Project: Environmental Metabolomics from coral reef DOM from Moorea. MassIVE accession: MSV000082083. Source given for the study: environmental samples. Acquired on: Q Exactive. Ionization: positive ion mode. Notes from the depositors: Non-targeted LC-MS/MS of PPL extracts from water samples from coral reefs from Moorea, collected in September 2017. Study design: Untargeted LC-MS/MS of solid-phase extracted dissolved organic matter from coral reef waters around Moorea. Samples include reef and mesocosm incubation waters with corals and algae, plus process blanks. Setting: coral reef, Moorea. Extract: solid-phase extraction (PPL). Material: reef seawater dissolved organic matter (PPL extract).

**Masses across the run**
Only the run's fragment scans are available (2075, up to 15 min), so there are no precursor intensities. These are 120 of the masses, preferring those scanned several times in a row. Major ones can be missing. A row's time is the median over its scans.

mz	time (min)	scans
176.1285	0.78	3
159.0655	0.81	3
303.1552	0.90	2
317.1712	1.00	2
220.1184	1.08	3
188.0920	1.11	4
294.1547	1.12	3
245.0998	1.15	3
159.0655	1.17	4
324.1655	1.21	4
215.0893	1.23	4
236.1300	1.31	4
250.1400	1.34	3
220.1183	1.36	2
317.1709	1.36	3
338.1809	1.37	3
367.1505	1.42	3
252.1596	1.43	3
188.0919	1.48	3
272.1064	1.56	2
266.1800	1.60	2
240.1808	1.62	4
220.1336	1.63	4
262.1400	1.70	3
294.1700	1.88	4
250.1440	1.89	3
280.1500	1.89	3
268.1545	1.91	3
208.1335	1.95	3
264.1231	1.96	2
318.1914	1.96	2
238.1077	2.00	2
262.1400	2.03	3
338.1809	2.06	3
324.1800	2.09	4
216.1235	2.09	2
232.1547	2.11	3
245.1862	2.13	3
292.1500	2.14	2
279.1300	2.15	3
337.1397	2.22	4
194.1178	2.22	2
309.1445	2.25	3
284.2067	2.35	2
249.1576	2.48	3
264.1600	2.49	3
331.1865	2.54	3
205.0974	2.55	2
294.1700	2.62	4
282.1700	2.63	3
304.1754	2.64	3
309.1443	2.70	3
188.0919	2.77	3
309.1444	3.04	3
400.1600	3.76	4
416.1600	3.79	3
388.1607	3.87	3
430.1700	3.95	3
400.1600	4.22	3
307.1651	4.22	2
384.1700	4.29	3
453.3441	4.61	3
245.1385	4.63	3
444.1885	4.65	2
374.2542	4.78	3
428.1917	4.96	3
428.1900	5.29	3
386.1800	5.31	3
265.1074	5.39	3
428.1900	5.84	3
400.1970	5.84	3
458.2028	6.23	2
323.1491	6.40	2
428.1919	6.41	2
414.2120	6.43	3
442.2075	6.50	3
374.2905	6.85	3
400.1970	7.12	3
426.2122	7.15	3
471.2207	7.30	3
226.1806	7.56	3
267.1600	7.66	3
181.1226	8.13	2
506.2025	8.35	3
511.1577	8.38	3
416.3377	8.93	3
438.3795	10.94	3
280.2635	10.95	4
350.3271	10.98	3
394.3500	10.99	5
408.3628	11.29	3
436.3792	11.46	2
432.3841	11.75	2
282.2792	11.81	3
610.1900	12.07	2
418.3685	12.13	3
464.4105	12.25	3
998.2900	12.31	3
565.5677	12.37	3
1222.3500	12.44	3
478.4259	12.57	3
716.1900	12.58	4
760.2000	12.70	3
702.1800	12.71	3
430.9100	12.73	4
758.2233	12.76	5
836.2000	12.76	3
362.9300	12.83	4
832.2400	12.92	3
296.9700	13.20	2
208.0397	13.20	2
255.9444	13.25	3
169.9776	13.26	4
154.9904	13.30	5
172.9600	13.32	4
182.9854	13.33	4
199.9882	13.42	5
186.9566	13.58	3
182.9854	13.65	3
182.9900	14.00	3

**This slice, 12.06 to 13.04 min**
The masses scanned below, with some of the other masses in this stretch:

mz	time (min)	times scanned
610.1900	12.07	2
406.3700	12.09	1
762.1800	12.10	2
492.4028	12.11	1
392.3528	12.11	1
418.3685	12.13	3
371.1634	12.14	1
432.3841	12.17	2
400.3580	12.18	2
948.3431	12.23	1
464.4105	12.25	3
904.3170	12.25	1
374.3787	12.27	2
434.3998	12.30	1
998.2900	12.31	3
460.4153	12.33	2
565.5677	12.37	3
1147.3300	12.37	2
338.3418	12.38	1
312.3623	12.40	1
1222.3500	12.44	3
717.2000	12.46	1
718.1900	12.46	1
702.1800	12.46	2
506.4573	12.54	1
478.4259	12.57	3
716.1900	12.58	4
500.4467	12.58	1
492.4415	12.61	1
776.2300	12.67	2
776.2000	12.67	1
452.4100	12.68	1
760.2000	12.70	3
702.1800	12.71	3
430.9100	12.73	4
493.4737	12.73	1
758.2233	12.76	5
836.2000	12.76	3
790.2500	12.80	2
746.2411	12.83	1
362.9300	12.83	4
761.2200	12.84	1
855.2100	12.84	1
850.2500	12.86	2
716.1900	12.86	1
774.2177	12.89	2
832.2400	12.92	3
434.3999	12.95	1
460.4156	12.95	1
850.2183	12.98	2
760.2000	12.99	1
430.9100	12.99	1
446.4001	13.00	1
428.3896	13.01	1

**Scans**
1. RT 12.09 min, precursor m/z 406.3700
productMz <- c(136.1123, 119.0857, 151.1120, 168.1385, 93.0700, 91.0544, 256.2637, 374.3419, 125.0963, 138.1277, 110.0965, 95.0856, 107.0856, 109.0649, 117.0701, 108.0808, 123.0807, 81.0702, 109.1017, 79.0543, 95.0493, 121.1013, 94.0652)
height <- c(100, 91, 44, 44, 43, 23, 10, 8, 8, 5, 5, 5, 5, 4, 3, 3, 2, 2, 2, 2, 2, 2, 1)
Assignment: Composition C26H48NO2+; not identified further.
Annotated peaks:
- m/z 91.0544 C7H7+
- m/z 93.0700 C7H9+
- m/z 95.0856 C7H11+
- m/z 107.0856 C8H11+
- m/z 109.0649 C7H9O+
- m/z 110.0965 C7H12N+
- m/z 119.0857 C9H11+
- m/z 125.0963 C8H13O+
- m/z 136.1123 C9H14N+
- m/z 138.1277 C9H16N+
- m/z 151.1120 C10H15O+
- m/z 168.1385 C10H18NO+
- m/z 256.2637 C16H34NO+
- m/z 374.3419 C25H44NO+ (CH4O lost)

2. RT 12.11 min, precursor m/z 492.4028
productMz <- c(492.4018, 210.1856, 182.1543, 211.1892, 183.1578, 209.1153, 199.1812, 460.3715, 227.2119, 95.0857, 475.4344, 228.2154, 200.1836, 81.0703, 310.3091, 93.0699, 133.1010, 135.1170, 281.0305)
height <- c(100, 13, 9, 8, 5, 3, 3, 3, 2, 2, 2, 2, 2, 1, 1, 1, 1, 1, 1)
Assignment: Composition C28H55NNaO4+; not identified further. This ion alone may not settle the call.
Annotated peaks:
- m/z 81.0703 C6H9+
- m/z 93.0699 C7H9+
- m/z 95.0857 C7H11+
- m/z 133.1010 C10H13+
- m/z 135.1170 C10H15+
- m/z 182.1543 C11H20NO+
- m/z 209.1153 C10H18NaO3+
- m/z 210.1856 C13H24NO+
- m/z 492.4018 C28H55NNaO4+ precursor

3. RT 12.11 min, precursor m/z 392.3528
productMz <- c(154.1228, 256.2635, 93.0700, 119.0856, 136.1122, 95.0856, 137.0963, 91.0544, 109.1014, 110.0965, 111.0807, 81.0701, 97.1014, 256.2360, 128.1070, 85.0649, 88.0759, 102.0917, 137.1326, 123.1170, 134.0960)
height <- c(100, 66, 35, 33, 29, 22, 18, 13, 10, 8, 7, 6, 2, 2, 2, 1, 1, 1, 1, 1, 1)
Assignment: Composition C25H46NO2+; not identified further.
Annotated peaks:
- m/z 81.0701 C6H9+
- m/z 91.0544 C7H7+
- m/z 93.0700 C7H9+
- m/z 95.0856 C7H11+
- m/z 109.1014 C8H13+
- m/z 110.0965 C7H12N+
- m/z 111.0807 C7H11O+
- m/z 119.0856 C9H11+
- m/z 136.1122 C9H14N+
- m/z 137.0963 C9H13O+
- m/z 154.1228 C9H16NO+
- m/z 256.2635 C16H34NO+

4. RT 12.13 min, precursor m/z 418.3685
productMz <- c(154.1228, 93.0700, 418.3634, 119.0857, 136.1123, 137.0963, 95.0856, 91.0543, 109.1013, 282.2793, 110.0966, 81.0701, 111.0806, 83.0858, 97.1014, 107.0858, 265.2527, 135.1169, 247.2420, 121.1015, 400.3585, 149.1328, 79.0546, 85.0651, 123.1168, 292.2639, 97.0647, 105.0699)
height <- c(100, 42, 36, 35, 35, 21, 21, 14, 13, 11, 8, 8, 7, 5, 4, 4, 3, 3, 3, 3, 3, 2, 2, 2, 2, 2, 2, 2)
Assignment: Best ion formula, uncertain: C27H48NO2+.
Annotated peaks:
- m/z 81.0701 C6H9+
- m/z 83.0858 C6H11+
- m/z 91.0543 C7H7+
- m/z 93.0700 C7H9+
- m/z 95.0856 C7H11+
- m/z 97.1014 C7H13+
- m/z 109.1013 C8H13+
- m/z 110.0966 C7H12N+
- m/z 111.0806 C7H11O+
- m/z 119.0857 C9H11+
- m/z 136.1123 C9H14N+
- m/z 137.0963 C9H13O+
- m/z 154.1228 C9H16NO+
- m/z 282.2793 C18H36NO+
- m/z 418.3634 C27H48NO2+ precursor

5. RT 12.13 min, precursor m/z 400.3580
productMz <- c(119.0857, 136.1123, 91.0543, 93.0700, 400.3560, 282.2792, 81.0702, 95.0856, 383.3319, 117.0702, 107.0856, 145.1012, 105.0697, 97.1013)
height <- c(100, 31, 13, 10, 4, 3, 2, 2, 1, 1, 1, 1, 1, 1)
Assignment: Composition C27H46NO+; not identified further.
Annotated peaks:
- m/z 91.0543 C7H7+
- m/z 93.0700 C7H9+
- m/z 119.0857 C9H11+
- m/z 136.1123 C9H14N+
- m/z 400.3560 C27H46NO+ precursor

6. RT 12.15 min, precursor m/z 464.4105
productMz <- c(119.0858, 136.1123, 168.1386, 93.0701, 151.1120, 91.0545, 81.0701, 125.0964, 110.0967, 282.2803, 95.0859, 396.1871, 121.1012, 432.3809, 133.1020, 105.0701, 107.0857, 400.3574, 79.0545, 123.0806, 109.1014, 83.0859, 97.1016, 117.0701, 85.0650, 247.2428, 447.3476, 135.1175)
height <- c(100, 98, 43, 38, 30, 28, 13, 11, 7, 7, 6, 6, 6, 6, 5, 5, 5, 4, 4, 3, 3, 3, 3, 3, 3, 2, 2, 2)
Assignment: Ion C29H54NO3+, likely [M+H]+ of C29H53NO3; structure open.
Annotated peaks:
- m/z 81.0701 C6H9+
- m/z 91.0545 C7H7+
- m/z 93.0701 C7H9+
- m/z 95.0859 C7H11+
- m/z 105.0701 C8H9+
- m/z 107.0857 C8H11+
- m/z 110.0967 C7H12N+
- m/z 119.0858 C9H11+
- m/z 121.1012 C9H13+
- m/z 125.0964 C8H13O+
- m/z 133.1020 C10H13+
- m/z 136.1123 C9H14N+
- m/z 151.1120 C10H15O+
- m/z 168.1386 C10H18NO+
- m/z 282.2803 C18H36NO+
- m/z 400.3574 C27H46NO+

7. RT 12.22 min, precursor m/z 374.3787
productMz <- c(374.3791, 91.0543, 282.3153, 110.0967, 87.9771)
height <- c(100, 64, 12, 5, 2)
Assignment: Composition C26H48N+; not identified further. Likely class: Benzene and substituted derivatives.
Annotated peaks:
- m/z 91.0543 C7H7+
- m/z 110.0967 C7H12N+
- m/z 282.3153 C19H40N+ (C7H8 lost)
- m/z 374.3791 C26H48N+ precursor

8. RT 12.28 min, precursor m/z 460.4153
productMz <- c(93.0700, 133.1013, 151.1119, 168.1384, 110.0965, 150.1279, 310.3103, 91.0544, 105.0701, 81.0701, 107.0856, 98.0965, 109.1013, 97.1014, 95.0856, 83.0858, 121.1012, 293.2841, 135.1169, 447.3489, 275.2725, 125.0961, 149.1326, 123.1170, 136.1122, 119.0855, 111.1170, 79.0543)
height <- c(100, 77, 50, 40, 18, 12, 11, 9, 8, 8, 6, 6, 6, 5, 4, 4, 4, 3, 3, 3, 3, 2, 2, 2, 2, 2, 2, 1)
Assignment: Composition C30H54NO2+; not identified further.
Annotated peaks:
- m/z 81.0701 C6H9+
- m/z 91.0544 C7H7+
- m/z 93.0700 C7H9+
- m/z 95.0856 C7H11+
- m/z 97.1014 C7H13+
- m/z 98.0965 C6H12N+
- m/z 105.0701 C8H9+
- m/z 107.0856 C8H11+
- m/z 109.1013 C8H13+
- m/z 110.0965 C7H12N+
- m/z 133.1013 C10H13+
- m/z 150.1279 C10H16N+
- m/z 151.1119 C10H15O+
- m/z 168.1384 C10H18NO+
- m/z 310.3103 C20H40NO+

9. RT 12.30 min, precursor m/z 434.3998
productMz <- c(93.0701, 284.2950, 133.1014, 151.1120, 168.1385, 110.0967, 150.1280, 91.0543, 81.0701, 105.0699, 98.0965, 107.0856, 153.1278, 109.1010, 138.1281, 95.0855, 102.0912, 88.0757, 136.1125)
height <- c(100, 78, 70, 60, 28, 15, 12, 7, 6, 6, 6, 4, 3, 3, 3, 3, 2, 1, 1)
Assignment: Ion C28H52NO2+, likely [M+H]+ of C28H51NO2; structure open.
Annotated peaks:
- m/z 81.0701 C6H9+
- m/z 91.0543 C7H7+
- m/z 93.0701 C7H9+
- m/z 98.0965 C6H12N+
- m/z 105.0699 C8H9+
- m/z 110.0967 C7H12N+
- m/z 133.1014 C10H13+
- m/z 150.1280 C10H16N+
- m/z 151.1120 C10H15O+
- m/z 168.1385 C10H18NO+
- m/z 284.2950 C18H38NO+

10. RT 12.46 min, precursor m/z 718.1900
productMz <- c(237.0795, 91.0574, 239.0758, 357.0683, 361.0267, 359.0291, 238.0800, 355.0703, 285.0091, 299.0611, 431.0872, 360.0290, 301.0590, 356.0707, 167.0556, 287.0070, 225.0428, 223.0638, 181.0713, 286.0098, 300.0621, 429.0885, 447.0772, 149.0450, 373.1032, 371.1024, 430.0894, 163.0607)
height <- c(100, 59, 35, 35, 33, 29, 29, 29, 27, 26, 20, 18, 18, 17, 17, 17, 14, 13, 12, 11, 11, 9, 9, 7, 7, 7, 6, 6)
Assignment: Fragments with one fitting formula: 163.0607 C6H11O5+, 149.0450 C5H9O5+.

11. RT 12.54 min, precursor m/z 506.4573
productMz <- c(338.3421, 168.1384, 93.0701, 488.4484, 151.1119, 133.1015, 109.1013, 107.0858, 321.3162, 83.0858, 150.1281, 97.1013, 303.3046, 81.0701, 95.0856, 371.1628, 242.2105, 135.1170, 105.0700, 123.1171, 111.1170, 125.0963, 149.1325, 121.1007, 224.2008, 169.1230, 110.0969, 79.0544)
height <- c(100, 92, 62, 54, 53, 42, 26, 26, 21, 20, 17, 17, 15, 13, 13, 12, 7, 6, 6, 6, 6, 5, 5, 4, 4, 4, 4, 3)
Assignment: Composition C32H60NO3+; not identified further.
Annotated peaks:
- m/z 81.0701 C6H9+
- m/z 83.0858 C6H11+
- m/z 93.0701 C7H9+
- m/z 95.0856 C7H11+
- m/z 97.1013 C7H13+
- m/z 105.0700 C8H9+
- m/z 107.0858 C8H11+
- m/z 109.1013 C8H13+
- m/z 111.1170 C8H15+
- m/z 121.1007 C9H13+
- m/z 123.1171 C9H15+
- m/z 125.0963 C8H13O+
- m/z 133.1015 C10H13+
- m/z 135.1170 C10H15+
- m/z 149.1325 C11H17+
- m/z 150.1281 C10H16N+
- m/z 151.1119 C10H15O+
- m/z 168.1384 C10H18NO+
- m/z 169.1230 C10H17O2+
- m/z 224.2008 C14H26NO+
- m/z 303.3046 C22H39+
- m/z 321.3162 C22H41O+
- m/z 338.3421 C22H44NO+

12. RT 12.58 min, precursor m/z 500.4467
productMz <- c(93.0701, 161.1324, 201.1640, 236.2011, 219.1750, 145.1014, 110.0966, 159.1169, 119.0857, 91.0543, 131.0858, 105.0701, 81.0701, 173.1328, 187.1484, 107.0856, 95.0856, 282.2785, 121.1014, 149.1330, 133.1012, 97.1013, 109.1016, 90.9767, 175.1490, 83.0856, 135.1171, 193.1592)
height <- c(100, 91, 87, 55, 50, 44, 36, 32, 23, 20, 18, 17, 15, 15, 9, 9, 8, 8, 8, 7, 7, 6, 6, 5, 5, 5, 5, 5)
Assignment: Composition C33H58NO2+; not identified further.
Annotated peaks:
- m/z 81.0701 C6H9+
- m/z 83.0856 C6H11+
- m/z 91.0543 C7H7+
- m/z 93.0701 C7H9+
- m/z 95.0856 C7H11+
- m/z 97.1013 C7H13+
- m/z 105.0701 C8H9+
- m/z 107.0856 C8H11+
- m/z 109.1016 C8H13+
- m/z 110.0966 C7H12N+
- m/z 119.0857 C9H11+
- m/z 121.1014 C9H13+
- m/z 131.0858 C10H11+
- m/z 133.1012 C10H13+
- m/z 135.1171 C10H15+
- m/z 145.1014 C11H13+
- m/z 149.1330 C11H17+
- m/z 159.1169 C12H15+
- m/z 161.1324 C12H17+
- m/z 173.1328 C13H17+
- m/z 175.1490 C13H19+
- m/z 187.1484 C14H19+
- m/z 193.1592 C13H21O+
- m/z 201.1640 C15H21+
- m/z 219.1750 C15H23O+
- m/z 236.2011 C15H26NO+
- m/z 282.2785 C18H36NO+

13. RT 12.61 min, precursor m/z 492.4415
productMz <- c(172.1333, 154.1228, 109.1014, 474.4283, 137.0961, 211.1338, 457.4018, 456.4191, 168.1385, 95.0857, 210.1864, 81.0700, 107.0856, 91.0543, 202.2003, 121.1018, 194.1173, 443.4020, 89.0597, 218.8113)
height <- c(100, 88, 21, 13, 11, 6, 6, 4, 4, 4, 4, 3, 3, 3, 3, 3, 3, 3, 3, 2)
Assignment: Best ion formula, uncertain: C31H58NO3+.
Annotated peaks:
- m/z 109.1014 C8H13+
- m/z 137.0961 C9H13O+
- m/z 154.1228 C9H16NO+
- m/z 168.1385 C10H18NO+
- m/z 172.1333 C9H18NO2+
- m/z 211.1338 C12H19O3+
- m/z 456.4191 C31H54NO+ (2 H2O lost)

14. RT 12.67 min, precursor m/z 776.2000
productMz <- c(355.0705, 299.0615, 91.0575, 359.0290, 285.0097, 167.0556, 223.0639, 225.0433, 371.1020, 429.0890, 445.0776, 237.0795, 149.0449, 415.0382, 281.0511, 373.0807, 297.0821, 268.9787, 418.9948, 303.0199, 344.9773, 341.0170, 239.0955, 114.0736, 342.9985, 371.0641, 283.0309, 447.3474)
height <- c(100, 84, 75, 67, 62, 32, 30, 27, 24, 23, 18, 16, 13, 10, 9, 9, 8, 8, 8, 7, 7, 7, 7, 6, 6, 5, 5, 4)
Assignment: Reads as siloxane background ion.

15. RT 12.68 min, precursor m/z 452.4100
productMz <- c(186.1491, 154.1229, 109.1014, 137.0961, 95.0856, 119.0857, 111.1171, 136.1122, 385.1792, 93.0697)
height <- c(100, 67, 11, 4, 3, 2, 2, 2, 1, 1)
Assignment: Composition C28H54NO3+; not identified further.
Annotated peaks:
- m/z 109.1014 C8H13+
- m/z 154.1229 C9H16NO+
- m/z 186.1491 C10H20NO2+

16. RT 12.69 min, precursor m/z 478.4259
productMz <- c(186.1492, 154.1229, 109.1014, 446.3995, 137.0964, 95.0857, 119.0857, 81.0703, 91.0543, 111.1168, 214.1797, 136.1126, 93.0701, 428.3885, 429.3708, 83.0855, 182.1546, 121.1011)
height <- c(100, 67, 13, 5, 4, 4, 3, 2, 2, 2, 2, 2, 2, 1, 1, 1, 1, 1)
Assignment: Ion C30H56NO3+, likely [M+H]+ of C30H55NO3; structure open.
Annotated peaks:
- m/z 109.1014 C8H13+
- m/z 137.0964 C9H13O+
- m/z 154.1229 C9H16NO+
- m/z 186.1492 C10H20NO2+
- m/z 446.3995 C29H52NO2+ (CH4O lost)
Chance of each structure for C30H55NO3 [M+H]+:
- CCCCCCCCC=CCCCCCCCCCC(=O)NCC1(CC(=O)OC)CCCCC1 (in silico) (0.14)
- something else (0.86)

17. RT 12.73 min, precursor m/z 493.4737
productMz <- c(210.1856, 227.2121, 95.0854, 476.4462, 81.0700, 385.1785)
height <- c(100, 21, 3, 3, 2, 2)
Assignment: Best ion formula, uncertain: C31H61N2O2+.
Annotated peaks:
- m/z 210.1856 C13H24NO+
- m/z 227.2121 C13H27N2O+

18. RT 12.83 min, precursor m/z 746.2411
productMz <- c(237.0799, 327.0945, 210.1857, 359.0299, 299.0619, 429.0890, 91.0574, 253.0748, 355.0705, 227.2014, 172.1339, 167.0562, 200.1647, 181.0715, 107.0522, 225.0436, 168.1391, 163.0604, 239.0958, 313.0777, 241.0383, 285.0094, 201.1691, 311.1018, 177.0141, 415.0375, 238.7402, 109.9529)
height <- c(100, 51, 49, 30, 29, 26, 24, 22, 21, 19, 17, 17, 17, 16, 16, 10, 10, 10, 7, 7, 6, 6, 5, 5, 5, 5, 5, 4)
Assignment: Fragments with one fitting formula: 172.1339 C9H18NO2+, 167.0562 C6H7N4O2+, 163.0604 C6H11O5+.

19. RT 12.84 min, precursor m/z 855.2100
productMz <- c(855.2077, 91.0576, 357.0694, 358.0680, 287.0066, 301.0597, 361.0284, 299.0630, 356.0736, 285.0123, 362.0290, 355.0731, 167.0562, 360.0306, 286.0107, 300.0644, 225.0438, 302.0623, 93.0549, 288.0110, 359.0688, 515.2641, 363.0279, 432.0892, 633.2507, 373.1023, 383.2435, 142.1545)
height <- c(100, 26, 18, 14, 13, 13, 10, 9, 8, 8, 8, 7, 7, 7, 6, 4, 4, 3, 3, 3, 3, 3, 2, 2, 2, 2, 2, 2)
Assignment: Fragments with one fitting formula: 167.0562 C6H7N4O2+, 93.0549 C3H9O3+.

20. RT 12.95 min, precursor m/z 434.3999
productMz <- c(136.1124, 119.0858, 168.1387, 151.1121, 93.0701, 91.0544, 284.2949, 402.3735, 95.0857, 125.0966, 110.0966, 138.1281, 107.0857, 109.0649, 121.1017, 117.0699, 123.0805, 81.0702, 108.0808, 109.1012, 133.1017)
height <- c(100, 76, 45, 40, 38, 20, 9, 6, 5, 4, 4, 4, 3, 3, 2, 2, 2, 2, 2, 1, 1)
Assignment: Composition C28H52NO2+; not identified further.
Annotated peaks:
- m/z 91.0544 C7H7+
- m/z 93.0701 C7H9+
- m/z 95.0857 C7H11+
- m/z 119.0858 C9H11+
- m/z 125.0966 C8H13O+
- m/z 136.1124 C9H14N+
- m/z 151.1121 C10H15O+
- m/z 168.1387 C10H18NO+
- m/z 284.2949 C18H38NO+
- m/z 402.3735 C27H48NO+ (CH4O lost)

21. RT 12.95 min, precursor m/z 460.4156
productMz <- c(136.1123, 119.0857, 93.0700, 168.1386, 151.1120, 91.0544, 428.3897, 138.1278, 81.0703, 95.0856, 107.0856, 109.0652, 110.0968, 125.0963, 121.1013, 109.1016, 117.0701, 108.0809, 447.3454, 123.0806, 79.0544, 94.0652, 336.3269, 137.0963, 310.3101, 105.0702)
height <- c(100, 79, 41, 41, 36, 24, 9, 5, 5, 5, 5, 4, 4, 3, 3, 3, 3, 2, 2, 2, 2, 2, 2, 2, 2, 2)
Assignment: Composition C30H54NO2+; not identified further.
Annotated peaks:
- m/z 81.0703 C6H9+
- m/z 91.0544 C7H7+
- m/z 93.0700 C7H9+
- m/z 95.0856 C7H11+
- m/z 107.0856 C8H11+
- m/z 119.0857 C9H11+
- m/z 136.1123 C9H14N+
- m/z 138.1278 C9H16N+
- m/z 151.1120 C10H15O+
- m/z 168.1386 C10H18NO+
- m/z 428.3897 C29H50NO+ (CH4O lost)

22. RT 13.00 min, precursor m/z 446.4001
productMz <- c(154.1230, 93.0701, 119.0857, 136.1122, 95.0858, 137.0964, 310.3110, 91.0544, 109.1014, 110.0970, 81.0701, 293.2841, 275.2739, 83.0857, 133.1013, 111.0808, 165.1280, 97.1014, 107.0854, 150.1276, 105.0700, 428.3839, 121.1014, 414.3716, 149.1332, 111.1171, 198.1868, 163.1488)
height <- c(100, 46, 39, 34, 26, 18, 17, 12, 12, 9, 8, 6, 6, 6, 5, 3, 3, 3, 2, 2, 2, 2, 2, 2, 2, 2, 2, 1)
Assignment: Composition C29H52NO2+; not identified further.
Annotated peaks:
- m/z 81.0701 C6H9+
- m/z 83.0857 C6H11+
- m/z 91.0544 C7H7+
- m/z 93.0701 C7H9+
- m/z 95.0858 C7H11+
- m/z 109.1014 C8H13+
- m/z 110.0970 C7H12N+
- m/z 119.0857 C9H11+
- m/z 133.1013 C10H13+
- m/z 136.1122 C9H14N+
- m/z 137.0964 C9H13O+
- m/z 154.1230 C9H16NO+
- m/z 275.2739 C20H35+
- m/z 293.2841 C20H37O+
- m/z 310.3110 C20H40NO+

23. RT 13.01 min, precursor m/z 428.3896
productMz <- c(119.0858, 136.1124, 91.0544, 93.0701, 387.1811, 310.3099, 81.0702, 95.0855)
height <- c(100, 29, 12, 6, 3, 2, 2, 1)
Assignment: Composition C29H50NO+; not identified further.
Annotated peaks:
- m/z 91.0544 C7H7+
- m/z 93.0701 C7H9+
- m/z 119.0858 C9H11+
- m/z 136.1124 C9H14N+

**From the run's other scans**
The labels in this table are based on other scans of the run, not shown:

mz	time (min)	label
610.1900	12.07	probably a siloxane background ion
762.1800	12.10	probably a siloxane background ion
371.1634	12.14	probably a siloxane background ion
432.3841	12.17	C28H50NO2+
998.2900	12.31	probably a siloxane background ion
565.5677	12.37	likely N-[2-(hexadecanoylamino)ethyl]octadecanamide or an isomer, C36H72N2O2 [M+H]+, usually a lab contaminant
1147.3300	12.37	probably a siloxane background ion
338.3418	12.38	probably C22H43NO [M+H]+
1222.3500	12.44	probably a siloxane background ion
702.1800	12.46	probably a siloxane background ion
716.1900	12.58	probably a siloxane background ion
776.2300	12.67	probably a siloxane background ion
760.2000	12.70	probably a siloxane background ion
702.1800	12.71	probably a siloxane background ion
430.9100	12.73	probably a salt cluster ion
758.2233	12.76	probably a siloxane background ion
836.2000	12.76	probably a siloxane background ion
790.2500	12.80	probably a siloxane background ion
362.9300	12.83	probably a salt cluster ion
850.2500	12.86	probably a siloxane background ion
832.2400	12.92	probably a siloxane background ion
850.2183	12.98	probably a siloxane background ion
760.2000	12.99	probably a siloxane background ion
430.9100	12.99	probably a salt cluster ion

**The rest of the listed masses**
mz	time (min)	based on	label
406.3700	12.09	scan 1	C26H48NO2+
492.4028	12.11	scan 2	probably C28H55NNaO4+
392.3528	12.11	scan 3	C25H46NO2+
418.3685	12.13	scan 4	tentatively C27H48NO2+
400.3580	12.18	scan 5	C27H46NO+
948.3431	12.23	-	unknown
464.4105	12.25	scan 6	probably C29H53NO3 [M+H]+
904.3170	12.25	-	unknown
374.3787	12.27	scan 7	C26H48N+
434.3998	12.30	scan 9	probably C28H51NO2 [M+H]+
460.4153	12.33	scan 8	C30H54NO2+
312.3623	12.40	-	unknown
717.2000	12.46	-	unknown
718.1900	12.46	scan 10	unknown
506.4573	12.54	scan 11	C32H60NO3+
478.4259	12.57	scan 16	probably C30H55NO3 [M+H]+
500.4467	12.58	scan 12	C33H58NO2+
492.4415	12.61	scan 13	tentatively C31H58NO3+
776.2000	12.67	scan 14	probably a siloxane background ion
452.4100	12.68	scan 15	C28H54NO3+
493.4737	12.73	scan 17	tentatively C31H61N2O2+
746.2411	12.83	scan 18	unknown
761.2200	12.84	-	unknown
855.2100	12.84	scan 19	unknown
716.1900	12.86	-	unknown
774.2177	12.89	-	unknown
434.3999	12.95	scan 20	C28H52NO2+
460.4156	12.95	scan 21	C30H54NO2+
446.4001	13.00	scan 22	C29H52NO2+
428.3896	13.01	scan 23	C29H50NO+